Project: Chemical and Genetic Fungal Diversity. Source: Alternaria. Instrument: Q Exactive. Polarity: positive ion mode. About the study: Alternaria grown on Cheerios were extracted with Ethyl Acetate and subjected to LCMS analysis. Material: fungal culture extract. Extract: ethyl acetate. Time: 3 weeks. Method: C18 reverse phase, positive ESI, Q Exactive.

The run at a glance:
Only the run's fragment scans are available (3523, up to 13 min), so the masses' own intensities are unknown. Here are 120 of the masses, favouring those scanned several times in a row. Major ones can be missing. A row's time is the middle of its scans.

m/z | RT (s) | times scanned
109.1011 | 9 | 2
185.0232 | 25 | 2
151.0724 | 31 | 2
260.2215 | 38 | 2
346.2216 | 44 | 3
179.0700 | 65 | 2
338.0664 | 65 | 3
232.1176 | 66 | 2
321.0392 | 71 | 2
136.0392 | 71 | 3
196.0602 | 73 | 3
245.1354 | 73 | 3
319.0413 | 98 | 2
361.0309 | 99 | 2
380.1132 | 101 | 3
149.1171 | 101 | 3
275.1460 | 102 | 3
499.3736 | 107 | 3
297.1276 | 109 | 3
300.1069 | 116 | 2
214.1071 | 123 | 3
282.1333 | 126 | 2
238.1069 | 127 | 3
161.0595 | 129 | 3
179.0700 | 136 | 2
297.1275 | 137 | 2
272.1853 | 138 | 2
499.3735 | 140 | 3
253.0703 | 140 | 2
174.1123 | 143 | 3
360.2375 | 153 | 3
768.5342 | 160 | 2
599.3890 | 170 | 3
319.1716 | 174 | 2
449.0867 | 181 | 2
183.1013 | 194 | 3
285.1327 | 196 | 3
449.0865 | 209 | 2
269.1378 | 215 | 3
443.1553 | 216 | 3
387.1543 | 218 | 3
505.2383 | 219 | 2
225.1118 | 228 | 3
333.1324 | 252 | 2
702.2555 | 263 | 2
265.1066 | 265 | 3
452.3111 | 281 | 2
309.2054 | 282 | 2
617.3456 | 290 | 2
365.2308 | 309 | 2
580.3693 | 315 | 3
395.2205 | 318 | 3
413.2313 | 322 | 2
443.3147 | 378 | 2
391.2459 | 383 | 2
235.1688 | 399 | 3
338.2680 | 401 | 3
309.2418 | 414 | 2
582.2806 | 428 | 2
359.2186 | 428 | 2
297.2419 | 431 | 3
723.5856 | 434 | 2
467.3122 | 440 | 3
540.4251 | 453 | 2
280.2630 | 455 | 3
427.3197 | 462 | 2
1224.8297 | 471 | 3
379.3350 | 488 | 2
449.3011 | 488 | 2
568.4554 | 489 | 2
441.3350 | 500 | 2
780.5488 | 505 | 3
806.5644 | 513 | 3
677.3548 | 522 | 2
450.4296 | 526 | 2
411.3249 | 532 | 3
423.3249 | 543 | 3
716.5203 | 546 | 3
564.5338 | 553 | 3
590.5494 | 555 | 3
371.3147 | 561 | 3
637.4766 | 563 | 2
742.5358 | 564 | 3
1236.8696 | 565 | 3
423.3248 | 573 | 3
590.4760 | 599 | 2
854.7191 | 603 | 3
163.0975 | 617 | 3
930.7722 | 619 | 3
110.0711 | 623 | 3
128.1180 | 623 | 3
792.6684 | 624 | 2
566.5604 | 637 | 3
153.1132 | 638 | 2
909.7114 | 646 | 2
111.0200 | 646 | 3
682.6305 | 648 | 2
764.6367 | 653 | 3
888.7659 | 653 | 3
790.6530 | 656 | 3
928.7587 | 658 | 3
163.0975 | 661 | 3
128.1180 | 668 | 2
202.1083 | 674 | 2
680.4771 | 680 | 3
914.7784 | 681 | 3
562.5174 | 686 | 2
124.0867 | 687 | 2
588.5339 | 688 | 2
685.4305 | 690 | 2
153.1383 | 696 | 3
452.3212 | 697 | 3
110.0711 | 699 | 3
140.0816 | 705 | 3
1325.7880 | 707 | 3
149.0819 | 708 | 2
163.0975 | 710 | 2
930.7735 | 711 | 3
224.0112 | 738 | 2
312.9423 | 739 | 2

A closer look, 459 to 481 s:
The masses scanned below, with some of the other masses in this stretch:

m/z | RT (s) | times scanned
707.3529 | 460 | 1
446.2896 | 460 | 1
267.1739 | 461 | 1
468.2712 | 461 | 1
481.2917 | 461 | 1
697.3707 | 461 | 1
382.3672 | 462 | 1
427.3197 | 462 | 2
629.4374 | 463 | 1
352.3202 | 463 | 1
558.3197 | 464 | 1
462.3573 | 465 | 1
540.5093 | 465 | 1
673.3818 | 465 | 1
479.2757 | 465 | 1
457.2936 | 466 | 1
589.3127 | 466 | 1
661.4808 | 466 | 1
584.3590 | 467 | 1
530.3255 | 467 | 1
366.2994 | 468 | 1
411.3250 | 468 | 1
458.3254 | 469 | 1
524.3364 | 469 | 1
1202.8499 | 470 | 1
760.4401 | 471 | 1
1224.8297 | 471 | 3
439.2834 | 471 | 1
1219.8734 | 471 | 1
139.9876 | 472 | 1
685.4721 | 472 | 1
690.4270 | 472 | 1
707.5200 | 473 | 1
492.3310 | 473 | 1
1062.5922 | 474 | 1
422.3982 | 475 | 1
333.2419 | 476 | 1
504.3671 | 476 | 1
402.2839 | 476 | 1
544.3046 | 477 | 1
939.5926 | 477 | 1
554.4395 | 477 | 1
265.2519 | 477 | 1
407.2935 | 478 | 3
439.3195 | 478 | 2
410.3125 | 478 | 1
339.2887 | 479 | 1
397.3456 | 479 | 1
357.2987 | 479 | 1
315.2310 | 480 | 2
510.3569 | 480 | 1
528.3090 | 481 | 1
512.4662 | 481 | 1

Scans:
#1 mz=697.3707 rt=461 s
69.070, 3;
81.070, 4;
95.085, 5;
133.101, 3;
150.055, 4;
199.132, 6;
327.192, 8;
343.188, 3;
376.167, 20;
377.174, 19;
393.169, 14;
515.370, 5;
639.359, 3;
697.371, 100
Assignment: Small ions: 133.101 C10H13+, 95.085 C7H11+, 81.070 C6H9+, 69.070 C5H9+.

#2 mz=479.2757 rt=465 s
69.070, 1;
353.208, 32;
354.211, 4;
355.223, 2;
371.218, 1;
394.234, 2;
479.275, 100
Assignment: C28H40NaO5+; most likely C28H40O5 as [M+Na]+. No structure assigned.
Peaks:
- m/z 353.208 C21H30NaO3+ (C7H10O2 lost)
- m/z 355.223 C21H32NaO3+ (C7H8O2 lost)
- m/z 479.275 precursor

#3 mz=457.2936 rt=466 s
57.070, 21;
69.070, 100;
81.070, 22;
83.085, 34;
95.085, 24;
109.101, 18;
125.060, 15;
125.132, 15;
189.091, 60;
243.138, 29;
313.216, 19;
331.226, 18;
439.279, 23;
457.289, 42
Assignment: Candidate ion formulas, none certain: C28H41O5+, score 0.87. If C28H41O5+: fragment formulas: 331.226 C21H31O3+, 313.216 C21H29O2+, 243.138 C16H19O2+, 189.091 C12H13O2+, 125.132 C9H17+, 125.060 C7H9O2+, 109.101 C8H13+, 95.085 C7H11+, 83.085 C6H11+, 81.070 C6H9+, 69.070 C5H9+, 57.070 C4H9+.

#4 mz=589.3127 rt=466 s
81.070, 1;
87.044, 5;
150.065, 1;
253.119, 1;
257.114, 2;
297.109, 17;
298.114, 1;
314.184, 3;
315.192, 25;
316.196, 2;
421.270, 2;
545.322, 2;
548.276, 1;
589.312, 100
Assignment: Candidate ion formulas, none certain: C34H46NaO7+, score 0.34. Small ions: 87.044 C4H7O2+.

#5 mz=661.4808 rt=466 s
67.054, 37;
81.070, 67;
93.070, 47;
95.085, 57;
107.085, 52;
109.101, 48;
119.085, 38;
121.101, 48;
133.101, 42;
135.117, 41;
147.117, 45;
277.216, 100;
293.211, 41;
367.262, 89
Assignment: Candidate ion formulas, none certain: C43H65O5+, score 0.72. Top candidate: [M+H]+ of C43H64O5. If C43H65O5+: fragments: 367.262 C25H35O2+, 293.211 C18H29O3+, 277.216 C18H29O2+, 147.117 C11H15+, 135.117 C10H15+, 133.101 C10H13+, 121.101 C9H13+, 119.085 C9H11+, 109.101 C8H13+, 107.085 C8H11+, 95.085 C7H11+, 93.070 C7H9+, 81.070 C6H9+, 67.054 C5H7+.

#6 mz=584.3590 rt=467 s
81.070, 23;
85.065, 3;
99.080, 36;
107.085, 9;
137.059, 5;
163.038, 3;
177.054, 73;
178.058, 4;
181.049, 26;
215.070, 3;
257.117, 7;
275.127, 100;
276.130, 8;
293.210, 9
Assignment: Small ions: 107.085 C8H11+, 99.080 C6H11O+, 81.070 C6H9+.

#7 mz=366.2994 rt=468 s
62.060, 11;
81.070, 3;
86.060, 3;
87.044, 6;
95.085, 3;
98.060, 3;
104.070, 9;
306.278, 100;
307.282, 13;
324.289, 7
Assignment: C22H40NO3+; most likely C22H39NO3 as [M+H]+. No structure assigned. Likely class: Fatty Acyls.
Peaks:
- m/z 62.060 C2H8NO+
- m/z 87.044 C4H7O2+
- m/z 104.070 C4H10NO2+
- m/z 306.278 C20H36NO+ (C2H4O2 lost)
- m/z 324.289 C20H38NO2+ (C2H2O lost)
Chance of each structure for C22H39NO3 [M+H]+:
- CCCCCC=CCC=CCCCCCCCC(=O)NCCOC(C)=O (in silico) 0.22
- other 0.78

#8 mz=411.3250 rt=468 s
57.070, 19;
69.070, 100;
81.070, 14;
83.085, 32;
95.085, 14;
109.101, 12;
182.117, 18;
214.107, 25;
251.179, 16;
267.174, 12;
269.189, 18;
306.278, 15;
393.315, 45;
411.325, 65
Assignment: The ion is C28H43O2+. Likely class: Steroids and steroid derivatives.
Peaks:
- m/z 57.070 C4H9+
- m/z 69.070 C5H9+
- m/z 81.070 C6H9+
- m/z 83.085 C6H11+
- m/z 95.085 C7H11+
- m/z 109.101 C8H13+
- m/z 251.179 C19H23+ (C9H20O2 lost)
- m/z 267.174 C19H23O+ (C9H20O lost)
- m/z 269.189 C19H25O+ (C9H18O lost)
- m/z 393.315 C28H41O+ (H2O lost)
- m/z 411.325 precursor

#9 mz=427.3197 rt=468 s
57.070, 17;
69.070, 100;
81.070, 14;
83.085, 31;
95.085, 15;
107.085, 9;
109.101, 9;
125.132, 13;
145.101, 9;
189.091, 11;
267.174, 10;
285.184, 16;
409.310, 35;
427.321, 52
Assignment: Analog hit: Ergosterol peroxide | CC(C)C(C)C=CC(C)C1CCC2C1(C)CCC1C23C=CC2(CC(O)CCC12C)OO3 | [M+H]+ | delta -2.0157 | -H2. (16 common, 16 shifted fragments) So [M+H]+ of C28H42O3. The formula is firmer than the structure.
Peaks:
- m/z 57.070 C4H9+
- m/z 69.070 C5H9+
- m/z 81.070 C6H9+
- m/z 83.085 C6H11+
- m/z 95.085 C7H11+
- m/z 107.085 C8H11+
- m/z 109.101 C8H13+
- m/z 145.101 C11H13+
- m/z 189.091 C12H13O2+
- m/z 267.174 C19H23O+ (C9H20O2 lost)
- m/z 409.310 C28H41O2+ (H2O lost)
- m/z 427.321 precursor

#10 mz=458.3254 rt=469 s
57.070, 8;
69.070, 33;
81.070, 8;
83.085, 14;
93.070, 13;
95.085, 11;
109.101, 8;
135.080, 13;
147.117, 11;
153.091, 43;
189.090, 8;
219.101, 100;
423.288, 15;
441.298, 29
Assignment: The ion is C28H44NO4+.
Peaks:
- m/z 57.070 C4H9+
- m/z 69.070 C5H9+
- m/z 81.070 C6H9+
- m/z 83.085 C6H11+
- m/z 93.070 C7H9+
- m/z 95.085 C7H11+
- m/z 109.101 C8H13+
- m/z 135.080 C9H11O+
- m/z 147.117 C11H15+
- m/z 153.091 C9H13O2+
- m/z 189.090 C12H13O2+
- m/z 219.101 C13H15O3+
- m/z 423.288 C28H39O3+ (H2O + NH3 lost)
- m/z 441.298 C28H41O4+ (NH3 lost)

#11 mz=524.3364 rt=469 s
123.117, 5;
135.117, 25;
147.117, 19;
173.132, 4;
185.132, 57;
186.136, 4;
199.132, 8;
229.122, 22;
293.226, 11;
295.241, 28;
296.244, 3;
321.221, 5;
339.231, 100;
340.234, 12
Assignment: Candidate ion formulas, none certain: C32H46NO5+, score 0.79. If C32H46NO5+: fragment formulas: 339.231 C23H31O2+, 321.221 C23H29O+, 295.241 C22H31+, 293.226 C22H29+, 229.122 C15H17O2+, 199.132 C11H19O3+, 185.132 C14H17+, 173.132 C13H17+, 147.117 C11H15+, 135.117 C10H15+, 123.117 C9H15+.

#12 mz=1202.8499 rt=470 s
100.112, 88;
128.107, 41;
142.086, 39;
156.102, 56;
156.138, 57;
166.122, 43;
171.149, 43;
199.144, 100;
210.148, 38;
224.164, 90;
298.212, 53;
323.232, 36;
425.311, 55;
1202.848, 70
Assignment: The ion is C62H112N11O12+.
Peaks:
- m/z 100.112 C6H14N+
- m/z 128.107 C7H14NO+
- m/z 142.086 C7H12NO2+
- m/z 156.102 C8H14NO2+
- m/z 156.138 C9H18NO+
- m/z 166.122 C10H16NO+
- m/z 171.149 C9H19N2O+
- m/z 199.144 C10H19N2O2+
- m/z 210.148 C12H20NO2+
- m/z 224.164 C13H22NO2+
- m/z 298.212 C15H28N3O3+
- m/z 323.232 C18H31N2O3+
- m/z 1202.848 precursor

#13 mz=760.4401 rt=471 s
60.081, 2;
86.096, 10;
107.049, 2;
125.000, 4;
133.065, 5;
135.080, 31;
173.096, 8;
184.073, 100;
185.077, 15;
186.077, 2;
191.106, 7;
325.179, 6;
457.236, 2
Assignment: Small ions: 135.080 C9H11O+, 86.096 C5H12N+.

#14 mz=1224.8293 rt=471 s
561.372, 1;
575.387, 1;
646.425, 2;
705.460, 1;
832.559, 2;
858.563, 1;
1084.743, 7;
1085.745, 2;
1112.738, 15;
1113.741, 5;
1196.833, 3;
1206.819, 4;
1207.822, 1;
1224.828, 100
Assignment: C62H111N11NaO12+; most likely C62H111N11O12 as [M+Na]+. No structure assigned.
Peaks:
- m/z 1084.743 C54H99N11NaO10+ (C8H12O2 lost)
- m/z 1112.738 C55H99N11NaO11+ (C7H12O lost)
- m/z 1196.833 C61H111N11NaO11+ (CO lost)
- m/z 1206.819 C62H109N11NaO11+ (H2O lost)
- m/z 1224.828 precursor
Chance of each structure for C62H111N11O12 [M+Na]+:
- CC=CCC(C)C(O)C1C(=O)NC(CC)C(=O)N(C)CC(=O)N(C)C(CC(C)C)C(=O)NC(C(C)C)C(=O)N(C)C(CC(C)C)C(=O)NC(C)C(=O)N(C)CC(=O)N(C)C(CC(C)C)C(=O)N(C)C(CC(C)C)C(=O)N(C)C(C(C)C)C(=O)N1C 0.08
- CC=CCC(C)C(O)C1C(=O)NC(CC)C(=O)N(C)CC(=O)N(C)C(C)C(=O)NC(C(C)C)C(=O)N(C)C(CC(C)C)C(=O)NC(CC(C)C)C(=O)NC(C)C(=O)N(C)C(CC(C)C)C(=O)N(C)C(CC(C)C)C(=O)N(C)C(C(C)C)C(=O)N1C 0.05
- CC=CCC(C)C(O)C1C(=O)NC(CC)C(=O)N(C)CC(=O)N(C)C(C(C)CC)C(=O)NC(C(C)C)C(=O)N(C)C(CC(C)C)C(=O)NC(C)C(=O)NC(C)C(=O)N(C)C(CC(C)C)C(=O)N(C)C(CC(C)C)C(=O)N(C)C(C(C)C)C(=O)N1C 0.05
- CC=CCC(C)C(O)C1C(=O)NC(CC)C(=O)N(C)CC(=O)N(CC)C(C(C)C)C(=O)NC(C(C)C)C(=O)N(C)C(CC(C)C)C(=O)NC(C)C(=O)NC(C)C(=O)N(C)C(CC(C)C)C(=O)N(C)C(CC(C)C)C(=O)N(C)C(C(C)C)C(=O)N1C 0.05
- other 0.77

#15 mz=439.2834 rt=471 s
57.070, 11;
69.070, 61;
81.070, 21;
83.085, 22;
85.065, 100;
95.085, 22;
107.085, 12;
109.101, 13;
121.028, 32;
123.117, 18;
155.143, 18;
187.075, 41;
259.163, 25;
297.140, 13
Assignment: The ion is C28H39O4+.
Peaks:
- m/z 57.070 C4H9+
- m/z 69.070 C5H9+
- m/z 81.070 C6H9+
- m/z 83.085 C6H11+
- m/z 85.065 C5H9O+
- m/z 95.085 C7H11+
- m/z 107.085 C8H11+
- m/z 109.101 C8H13+
- m/z 121.028 C7H5O2+
- m/z 123.117 C9H15+
- m/z 155.143 C10H19O+
- m/z 187.075 C12H11O2+

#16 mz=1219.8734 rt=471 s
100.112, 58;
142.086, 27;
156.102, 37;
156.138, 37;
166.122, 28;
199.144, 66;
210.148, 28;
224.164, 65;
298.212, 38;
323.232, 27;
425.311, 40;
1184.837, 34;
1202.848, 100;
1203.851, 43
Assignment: Elutes with scan 14, and together they fit one molecule, C62H111N11O12, as [M+Na]+ there and [M+NH4]+ here. So this ion is probably C62H115N12O12+.
Peaks:
- m/z 100.112 C6H14N+
- m/z 142.086 C7H12NO2+
- m/z 156.102 C8H14NO2+
- m/z 156.138 C9H18NO+
- m/z 166.122 C10H16NO+
- m/z 199.144 C10H19N2O2+
- m/z 210.148 C12H20NO2+
- m/z 224.164 C13H22NO2+
- m/z 298.212 C15H28N3O3+
- m/z 323.232 C18H31N2O3+
- m/z 1184.837 C62H110N11O11+ (H2O + NH3 lost)
- m/z 1202.848 C62H112N11O12+ (NH3 lost)

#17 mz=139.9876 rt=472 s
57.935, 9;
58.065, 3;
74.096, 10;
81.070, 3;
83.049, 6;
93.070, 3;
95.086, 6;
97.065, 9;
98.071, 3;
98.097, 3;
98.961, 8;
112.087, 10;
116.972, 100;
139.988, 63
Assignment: No confident match or formula.

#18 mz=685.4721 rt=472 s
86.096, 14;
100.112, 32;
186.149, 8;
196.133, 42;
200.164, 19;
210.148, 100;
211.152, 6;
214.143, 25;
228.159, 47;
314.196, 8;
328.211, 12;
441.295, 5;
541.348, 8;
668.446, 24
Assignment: C35H65N4O9+; most likely C35H61N3O9 as [M+NH4]+. No structure assigned.
Peaks:
- m/z 86.096 C5H12N+
- m/z 100.112 C6H14N+
- m/z 186.149 C10H20NO2+
- m/z 196.133 C11H18NO2+
- m/z 200.164 C11H22NO2+
- m/z 210.148 C12H20NO2+
- m/z 214.143 C11H20NO3+
- m/z 228.159 C12H22NO3+
- m/z 314.196 C16H28NO5+
- m/z 328.211 C17H30NO5+
- m/z 441.295 C23H41N2O6+
- m/z 541.348 C28H49N2O8+ (C7H16N2O lost)
- m/z 668.446 C35H62N3O9+ (NH3 lost)
Chance of each structure for C35H61N3O9 [M+NH4]+:
- Enniatin A1, CCC(C)C1C(=O)OC(C(C)C)C(=O)N(C)C(C(C)CC)C(=O)OC(C(C)C)C(=O)N(C)C(C(C)C)C(=O)OC(C(C)C)C(=O)N1C 0.10
- CCC(C)C1C(=O)OC(C(C)C)C(=O)N(C)C(CC(C)C)C(=O)OC(C(C)C)C(=O)N(C)C(C(C)C)C(=O)OC(C(C)C)C(=O)N1C 0.03
- other 0.87

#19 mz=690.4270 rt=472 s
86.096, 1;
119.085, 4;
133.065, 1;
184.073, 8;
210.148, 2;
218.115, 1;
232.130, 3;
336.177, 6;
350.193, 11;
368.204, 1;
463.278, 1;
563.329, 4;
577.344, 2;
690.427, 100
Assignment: Appears at about the same time as scan 18, and the two masses fit one molecule, C35H61N3O9, as [M+NH4]+ there and [M+Na]+ here. Without that clue: Candidate ion formulas, none certain: C35H61N3NaO9+, score 0.16. Small ions: 119.085 C9H11+, 86.096 C5H12N+.

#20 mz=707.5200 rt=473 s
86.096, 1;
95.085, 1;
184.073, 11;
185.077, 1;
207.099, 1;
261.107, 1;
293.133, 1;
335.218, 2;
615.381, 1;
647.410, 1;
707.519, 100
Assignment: Small ions: 95.085 C7H11+, 86.096 C5H12N+.

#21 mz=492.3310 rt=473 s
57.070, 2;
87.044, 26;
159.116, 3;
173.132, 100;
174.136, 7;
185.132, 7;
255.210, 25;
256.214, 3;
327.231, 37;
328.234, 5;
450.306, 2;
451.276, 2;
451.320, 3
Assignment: C28H46NO6+; most likely C28H42O6 as [M+NH4]+. No structure assigned.
Peaks:
- m/z 87.044 C4H7O2+
- m/z 173.132 C13H17+
- m/z 185.132 C14H17+
- m/z 255.210 C19H27+
- m/z 327.231 C22H31O2+ (C6H15NO4 lost)
Chance of each structure for C28H42O6 [M+NH4]+:
- CC(=O)OCCOCCOCCOC(=O)C1(C)CCCC2(C)c3ccc(C(C)C)cc3CCC12 (in silico) 0.21
- other 0.79

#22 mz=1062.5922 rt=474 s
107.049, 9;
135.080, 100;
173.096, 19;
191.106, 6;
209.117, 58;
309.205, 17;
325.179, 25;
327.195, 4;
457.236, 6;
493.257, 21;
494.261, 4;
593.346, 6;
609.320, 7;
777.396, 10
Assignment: Small ions: 135.080 C9H11O+, 107.049 C7H7O+.

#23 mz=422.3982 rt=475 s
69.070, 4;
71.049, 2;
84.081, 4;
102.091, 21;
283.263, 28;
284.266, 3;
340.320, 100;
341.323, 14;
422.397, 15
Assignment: The ion is C27H52NO2+.
Peaks:
- m/z 84.081 C5H10N+
- m/z 102.091 C5H12NO+
- m/z 283.263 C18H35O2+ (C9H17N lost)
- m/z 340.320 C21H42NO2+ (C6H10 lost)
- m/z 422.397 precursor

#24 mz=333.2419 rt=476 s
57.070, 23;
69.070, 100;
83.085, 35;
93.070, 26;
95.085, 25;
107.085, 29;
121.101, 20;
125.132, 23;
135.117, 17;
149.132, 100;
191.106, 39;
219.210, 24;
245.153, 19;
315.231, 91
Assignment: C21H33O3+; most likely C21H32O3 as [M+H]+. No structure assigned. Likely class: Prenol lipids.
Peaks:
- m/z 57.070 C4H9+
- m/z 69.070 C5H9+
- m/z 83.085 C6H11+
- m/z 93.070 C7H9+
- m/z 95.085 C7H11+
- m/z 107.085 C8H11+
- m/z 121.101 C9H13+
- m/z 125.132 C9H17+
- m/z 135.117 C10H15+ (C11H18O3 lost)
- m/z 149.132 C11H17+ (C10H16O3 lost)
- m/z 191.106 C12H15O2+ (C9H18O lost)
- m/z 219.210 C16H27+ (C5H6O3 lost)
- m/z 245.153 C16H21O2+ (C5H12O lost)
- m/z 315.231 C21H31O2+ (H2O lost)
Chance of each structure for C21H32O3 [M+H]+:
- Demethylincisterol A3, CC(C)C(C)C=CC(C)C1CCC2C3=CC(=O)OC3(O)CCC21C 0.33
- Camphosterol A, CC(C=CC(C)C1CCC2C3=CC(=O)OC3CCC21C)C(C)CO 0.12
- Fusariumin C, CCC(C)C(C)C=CC(C)C1CCC2=C(C(=O)O)C(=O)CCC21C 0.05
- Fusosteride A, CC(C)C(C)C=CC(C)C1CCC2=C(CC(=O)O)C(=O)CCC21C 0.05
- other 0.45

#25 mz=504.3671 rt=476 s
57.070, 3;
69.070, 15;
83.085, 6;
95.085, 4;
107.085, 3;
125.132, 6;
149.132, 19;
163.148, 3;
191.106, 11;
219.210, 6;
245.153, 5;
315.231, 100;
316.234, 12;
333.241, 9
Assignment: The ion is C30H50NO5+.
Peaks:
- m/z 69.070 C5H9+
- m/z 83.085 C6H11+
- m/z 95.085 C7H11+
- m/z 125.132 C9H17+
- m/z 149.132 C11H17+
- m/z 191.106 C12H15O2+
- m/z 219.210 C16H27+
- m/z 245.153 C16H21O2+
- m/z 315.231 C21H31O2+ (C9H19NO3 lost)
- m/z 333.241 C21H33O3+ (C9H17NO2 lost)

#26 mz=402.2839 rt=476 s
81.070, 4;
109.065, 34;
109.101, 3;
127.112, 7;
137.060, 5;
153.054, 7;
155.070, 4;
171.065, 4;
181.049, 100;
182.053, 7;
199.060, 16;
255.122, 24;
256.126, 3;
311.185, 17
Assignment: C21H40NO6+; most likely C21H36O6 as [M+NH4]+. No structure assigned.
Peaks:
- m/z 109.065 C7H9O+
- m/z 127.112 C8H15O+
- m/z 137.060 C8H9O2+
- m/z 153.054 C8H9O3+
- m/z 171.065 C8H11O4+
- m/z 181.049 C9H9O4+
- m/z 199.060 C9H11O5+
Chance of each structure for C21H36O6 [M+NH4]+:
- tributyl cyclohexane-1,2,4-tricarboxylate, CCCCOC(=O)C1CCC(C(=O)OCCCC)C(C(=O)OCCCC)C1 0.22
- tributyl cyclohexane-1,2,3-tricarboxylate, CCCCOC(=O)C1CCCC(C(=O)OCCCC)C1C(=O)OCCCC 0.13
- tributyl cyclohexane-1,3,5-tricarboxylate, CCCCOC(=O)C1CC(C(=O)OCCCC)CC(C(=O)OCCCC)C1 0.11
- tris(2-methylpropyl) cyclohexane-1,2,3-tricarboxylate, CC(C)COC(=O)C1CCCC(C(=O)OCC(C)C)C1C(=O)OCC(C)C 0.09
- tris(2-methylpropyl) cyclohexane-1,3,5-tricarboxylate, CC(C)COC(=O)C1CC(C(=O)OCC(C)C)CC(C(=O)OCC(C)C)C1 0.07
- other 0.38

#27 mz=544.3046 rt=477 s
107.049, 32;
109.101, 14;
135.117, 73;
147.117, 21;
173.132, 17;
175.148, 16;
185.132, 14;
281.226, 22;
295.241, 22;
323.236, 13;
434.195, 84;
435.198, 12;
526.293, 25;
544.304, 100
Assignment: The ion is C34H42NO5+.
Peaks:
- m/z 107.049 C7H7O+
- m/z 109.101 C8H13+
- m/z 135.117 C10H15+
- m/z 147.117 C11H15+
- m/z 173.132 C13H17+
- m/z 175.148 C13H19+
- m/z 185.132 C14H17+
- m/z 281.226 C21H29+
- m/z 295.241 C22H31+
- m/z 323.236 C23H31O+
- m/z 434.195 C26H28NO5+ (C8H14 lost)
- m/z 526.293 C34H40NO4+ (H2O lost)
- m/z 544.304 precursor

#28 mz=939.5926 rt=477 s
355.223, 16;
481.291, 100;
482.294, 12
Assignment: C56H84NaO10+; most likely C28H42O5 as [2M+Na]+. No structure assigned. Likely class: Prenol lipids. Another ion of the same compound would help confirm this.
Peaks:
- m/z 355.223 C21H32NaO3+
- m/z 481.291 C28H42NaO5+

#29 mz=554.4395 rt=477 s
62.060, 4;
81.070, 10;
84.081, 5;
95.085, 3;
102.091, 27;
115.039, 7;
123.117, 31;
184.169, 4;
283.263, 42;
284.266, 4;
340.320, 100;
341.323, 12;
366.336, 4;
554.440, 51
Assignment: The ion is C32H60NO6+. Likely class: Fatty Acyls.
Peaks:
- m/z 81.070 C6H9+
- m/z 84.081 C5H10N+
- m/z 102.091 C5H12NO+
- m/z 115.039 C5H7O3+
- m/z 123.117 C9H15+
- m/z 283.263 C18H35O2+
- m/z 340.320 C21H42NO2+
- m/z 366.336 C23H44NO2+ (C9H16O4 lost)
- m/z 554.440 precursor

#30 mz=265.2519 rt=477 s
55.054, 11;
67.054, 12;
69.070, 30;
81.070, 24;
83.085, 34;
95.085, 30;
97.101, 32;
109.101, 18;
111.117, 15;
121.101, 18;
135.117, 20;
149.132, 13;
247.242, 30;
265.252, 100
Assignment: The ion is C18H33O+. Likely class: Fatty Acyls. Possibly formed in the source.
Peaks:
- m/z 55.054 C4H7+
- m/z 67.054 C5H7+ (C13H26O lost)
- m/z 69.070 C5H9+ (C13H24O lost)
- m/z 81.070 C6H9+ (C12H24O lost)
- m/z 83.085 C6H11+ (C12H22O lost)
- m/z 95.085 C7H11+ (C11H22O lost)
- m/z 97.101 C7H13+ (C11H20O lost)
- m/z 109.101 C8H13+ (C10H20O lost)
- m/z 111.117 C8H15+ (C10H18O lost)
- m/z 121.101 C9H13+ (C9H20O lost)
- m/z 135.117 C10H15+ (C8H18O lost)
- m/z 149.132 C11H17+ (C7H16O lost)
- m/z 247.242 C18H31+ (H2O lost)
- m/z 265.252 precursor

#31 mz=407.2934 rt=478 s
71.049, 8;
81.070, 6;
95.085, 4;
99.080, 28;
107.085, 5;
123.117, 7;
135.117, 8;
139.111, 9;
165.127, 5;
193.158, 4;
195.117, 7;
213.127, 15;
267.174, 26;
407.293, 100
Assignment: The ion is C28H39O2+. Likely class: Steroids and steroid derivatives.
Peaks:
- m/z 71.049 C4H7O+
- m/z 81.070 C6H9+
- m/z 95.085 C7H11+
- m/z 99.080 C6H11O+
- m/z 107.085 C8H11+
- m/z 123.117 C9H15+
- m/z 135.117 C10H15+
- m/z 139.111 C9H15O+
- m/z 165.127 C11H17O+
- m/z 193.158 C13H21O+
- m/z 195.117 C15H15+
- m/z 213.127 C15H17O+ (C13H22O lost)
- m/z 267.174 C19H23O+ (C9H16O lost)
- m/z 407.293 precursor

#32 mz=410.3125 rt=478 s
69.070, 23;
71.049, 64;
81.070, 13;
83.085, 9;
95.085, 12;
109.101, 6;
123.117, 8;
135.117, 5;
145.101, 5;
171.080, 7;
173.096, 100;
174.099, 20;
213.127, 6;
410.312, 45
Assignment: Small ions: 135.117 C10H15+, 123.117 C9H15+, 109.101 C8H13+, 95.085 C7H11+, 83.085 C6H11+, 81.070 C6H9+, 71.049 C4H7O+, 69.070 C5H9+.

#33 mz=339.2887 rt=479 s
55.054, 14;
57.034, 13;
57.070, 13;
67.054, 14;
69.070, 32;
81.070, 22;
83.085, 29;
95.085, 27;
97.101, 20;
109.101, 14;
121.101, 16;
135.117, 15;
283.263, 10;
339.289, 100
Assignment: The ion is C21H39O3+. Possibly formed in the source.
Peaks:
- m/z 55.054 C4H7+
- m/z 57.034 C3H5O+
- m/z 57.070 C4H9+
- m/z 67.054 C5H7+
- m/z 69.070 C5H9+
- m/z 81.070 C6H9+
- m/z 83.085 C6H11+
- m/z 95.085 C7H11+
- m/z 97.101 C7H13+
- m/z 109.101 C8H13+
- m/z 121.101 C9H13+
- m/z 135.117 C10H15+
- m/z 283.263 C18H35O2+ (C3H4O lost)
- m/z 339.289 precursor

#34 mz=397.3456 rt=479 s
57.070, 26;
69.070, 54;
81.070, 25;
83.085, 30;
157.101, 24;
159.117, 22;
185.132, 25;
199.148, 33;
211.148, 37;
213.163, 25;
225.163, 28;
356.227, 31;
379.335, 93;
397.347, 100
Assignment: The ion is C28H45O+. Likely class: Steroids and steroid derivatives.
Peaks:
- m/z 57.070 C4H9+
- m/z 69.070 C5H9+
- m/z 81.070 C6H9+
- m/z 83.085 C6H11+
- m/z 157.101 C12H13+
- m/z 159.117 C12H15+
- m/z 185.132 C14H17+
- m/z 199.148 C15H19+ (C13H26O lost)
- m/z 211.148 C16H19+ (C12H26O lost)
- m/z 213.163 C16H21+ (C12H24O lost)
- m/z 225.163 C17H21+ (C11H24O lost)
- m/z 379.335 C28H43+ (H2O lost)
- m/z 397.347 precursor

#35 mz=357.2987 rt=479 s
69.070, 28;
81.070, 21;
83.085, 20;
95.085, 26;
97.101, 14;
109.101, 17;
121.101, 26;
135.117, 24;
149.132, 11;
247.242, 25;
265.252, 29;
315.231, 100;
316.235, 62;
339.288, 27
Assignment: The ion is C21H41O4+. Likely class: Glycerolipids.
Peaks:
- m/z 69.070 C5H9+
- m/z 81.070 C6H9+
- m/z 83.085 C6H11+
- m/z 95.085 C7H11+
- m/z 97.101 C7H13+
- m/z 109.101 C8H13+
- m/z 121.101 C9H13+
- m/z 135.117 C10H15+
- m/z 149.132 C11H17+
- m/z 247.242 C18H31+
- m/z 265.252 C18H33O+ (C3H8O3 lost)
- m/z 339.288 C21H39O3+ (H2O lost)

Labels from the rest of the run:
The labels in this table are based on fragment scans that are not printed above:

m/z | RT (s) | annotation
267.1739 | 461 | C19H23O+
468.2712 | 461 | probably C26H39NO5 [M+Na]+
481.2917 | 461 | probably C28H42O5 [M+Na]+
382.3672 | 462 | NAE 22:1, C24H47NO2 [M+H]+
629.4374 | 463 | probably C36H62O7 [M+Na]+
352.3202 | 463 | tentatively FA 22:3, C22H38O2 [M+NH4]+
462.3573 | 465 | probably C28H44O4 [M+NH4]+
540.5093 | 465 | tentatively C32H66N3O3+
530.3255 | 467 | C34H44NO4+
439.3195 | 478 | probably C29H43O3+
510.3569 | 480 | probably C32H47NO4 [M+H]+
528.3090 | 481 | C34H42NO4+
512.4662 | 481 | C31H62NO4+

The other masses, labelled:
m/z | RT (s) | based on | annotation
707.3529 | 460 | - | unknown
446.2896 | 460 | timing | probably [M+H]+ of the molecule that gives 468.2712 (C26H39NO5)
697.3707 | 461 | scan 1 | unknown
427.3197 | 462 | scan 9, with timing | probably [M+H-H2O]+ of the molecule that gives 462.3573 (C28H44O4)
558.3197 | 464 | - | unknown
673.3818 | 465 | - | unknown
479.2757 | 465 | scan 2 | probably C28H40O5 [M+Na]+
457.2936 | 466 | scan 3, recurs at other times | unknown (perhaps background, or a peak's tail)
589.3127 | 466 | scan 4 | unknown
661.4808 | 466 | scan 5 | unknown
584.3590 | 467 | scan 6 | unknown
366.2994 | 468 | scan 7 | probably C22H39NO3 [M+H]+
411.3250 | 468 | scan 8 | C28H43O2+
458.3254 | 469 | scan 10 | C28H44NO4+
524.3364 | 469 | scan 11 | unknown
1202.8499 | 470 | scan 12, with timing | probably [M+H]+ of the molecule that gives 1219.8734 (C62H111N11O12)
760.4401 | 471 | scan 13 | unknown
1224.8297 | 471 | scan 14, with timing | probably [M+Na]+ of the molecule that gives 1219.8734 (C62H111N11O12)
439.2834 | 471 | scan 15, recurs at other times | C28H39O4+ (perhaps background, or a peak's tail)
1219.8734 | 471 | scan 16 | probably C62H111N11O12 [M+NH4]+
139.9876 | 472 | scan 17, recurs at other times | unknown (perhaps background, or a peak's tail)
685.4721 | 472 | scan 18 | probably C35H61N3O9 [M+NH4]+
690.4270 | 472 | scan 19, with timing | probably [M+Na]+ of the molecule that gives 685.4721 (C35H61N3O9)
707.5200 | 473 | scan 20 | unknown
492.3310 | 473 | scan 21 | probably C28H42O6 [M+NH4]+
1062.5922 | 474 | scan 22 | unknown
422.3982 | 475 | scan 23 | C27H52NO2+
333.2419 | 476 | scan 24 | probably C21H32O3 [M+H]+
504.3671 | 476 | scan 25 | C30H50NO5+
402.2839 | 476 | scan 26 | probably C21H36O6 [M+NH4]+
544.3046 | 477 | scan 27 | C34H42NO5+
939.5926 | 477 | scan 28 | probably C28H42O5 [2M+Na]+
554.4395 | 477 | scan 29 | C32H60NO6+
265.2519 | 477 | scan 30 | C18H33O+
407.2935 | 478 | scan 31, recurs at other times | C28H39O2+ (perhaps background, or a peak's tail)
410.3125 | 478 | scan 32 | unknown
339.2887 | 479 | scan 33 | C21H39O3+
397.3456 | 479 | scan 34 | C28H45O+
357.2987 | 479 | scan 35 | C21H41O4+
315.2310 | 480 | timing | probably [M+H-H2O]+ of the molecule that gives 333.2419 (C21H32O3)

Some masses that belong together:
- At 461 s, 2 masses probably come from one molecule, C26H39NO5: 468.2712 [M+Na]+ and 446.2896 [M+H]+.
- At 465 s, 2 masses probably come from one molecule, C28H44O4: 462.3573 [M+NH4]+ and 427.3197 [M+H-H2O]+.
- At 471 s, 3 masses probably come from one molecule, C62H111N11O12: 1219.8734 [M+NH4]+, 1202.8499 [M+H]+ and 1224.8297 [M+Na]+.
- At 472 s, 2 masses probably come from one molecule, C35H61N3O9: 685.4721 [M+NH4]+ and 690.4270 [M+Na]+.
- At 476 s, 2 masses probably come from one molecule, C21H32O3: 333.2419 [M+H]+ and 315.2310 [M+H-H2O]+.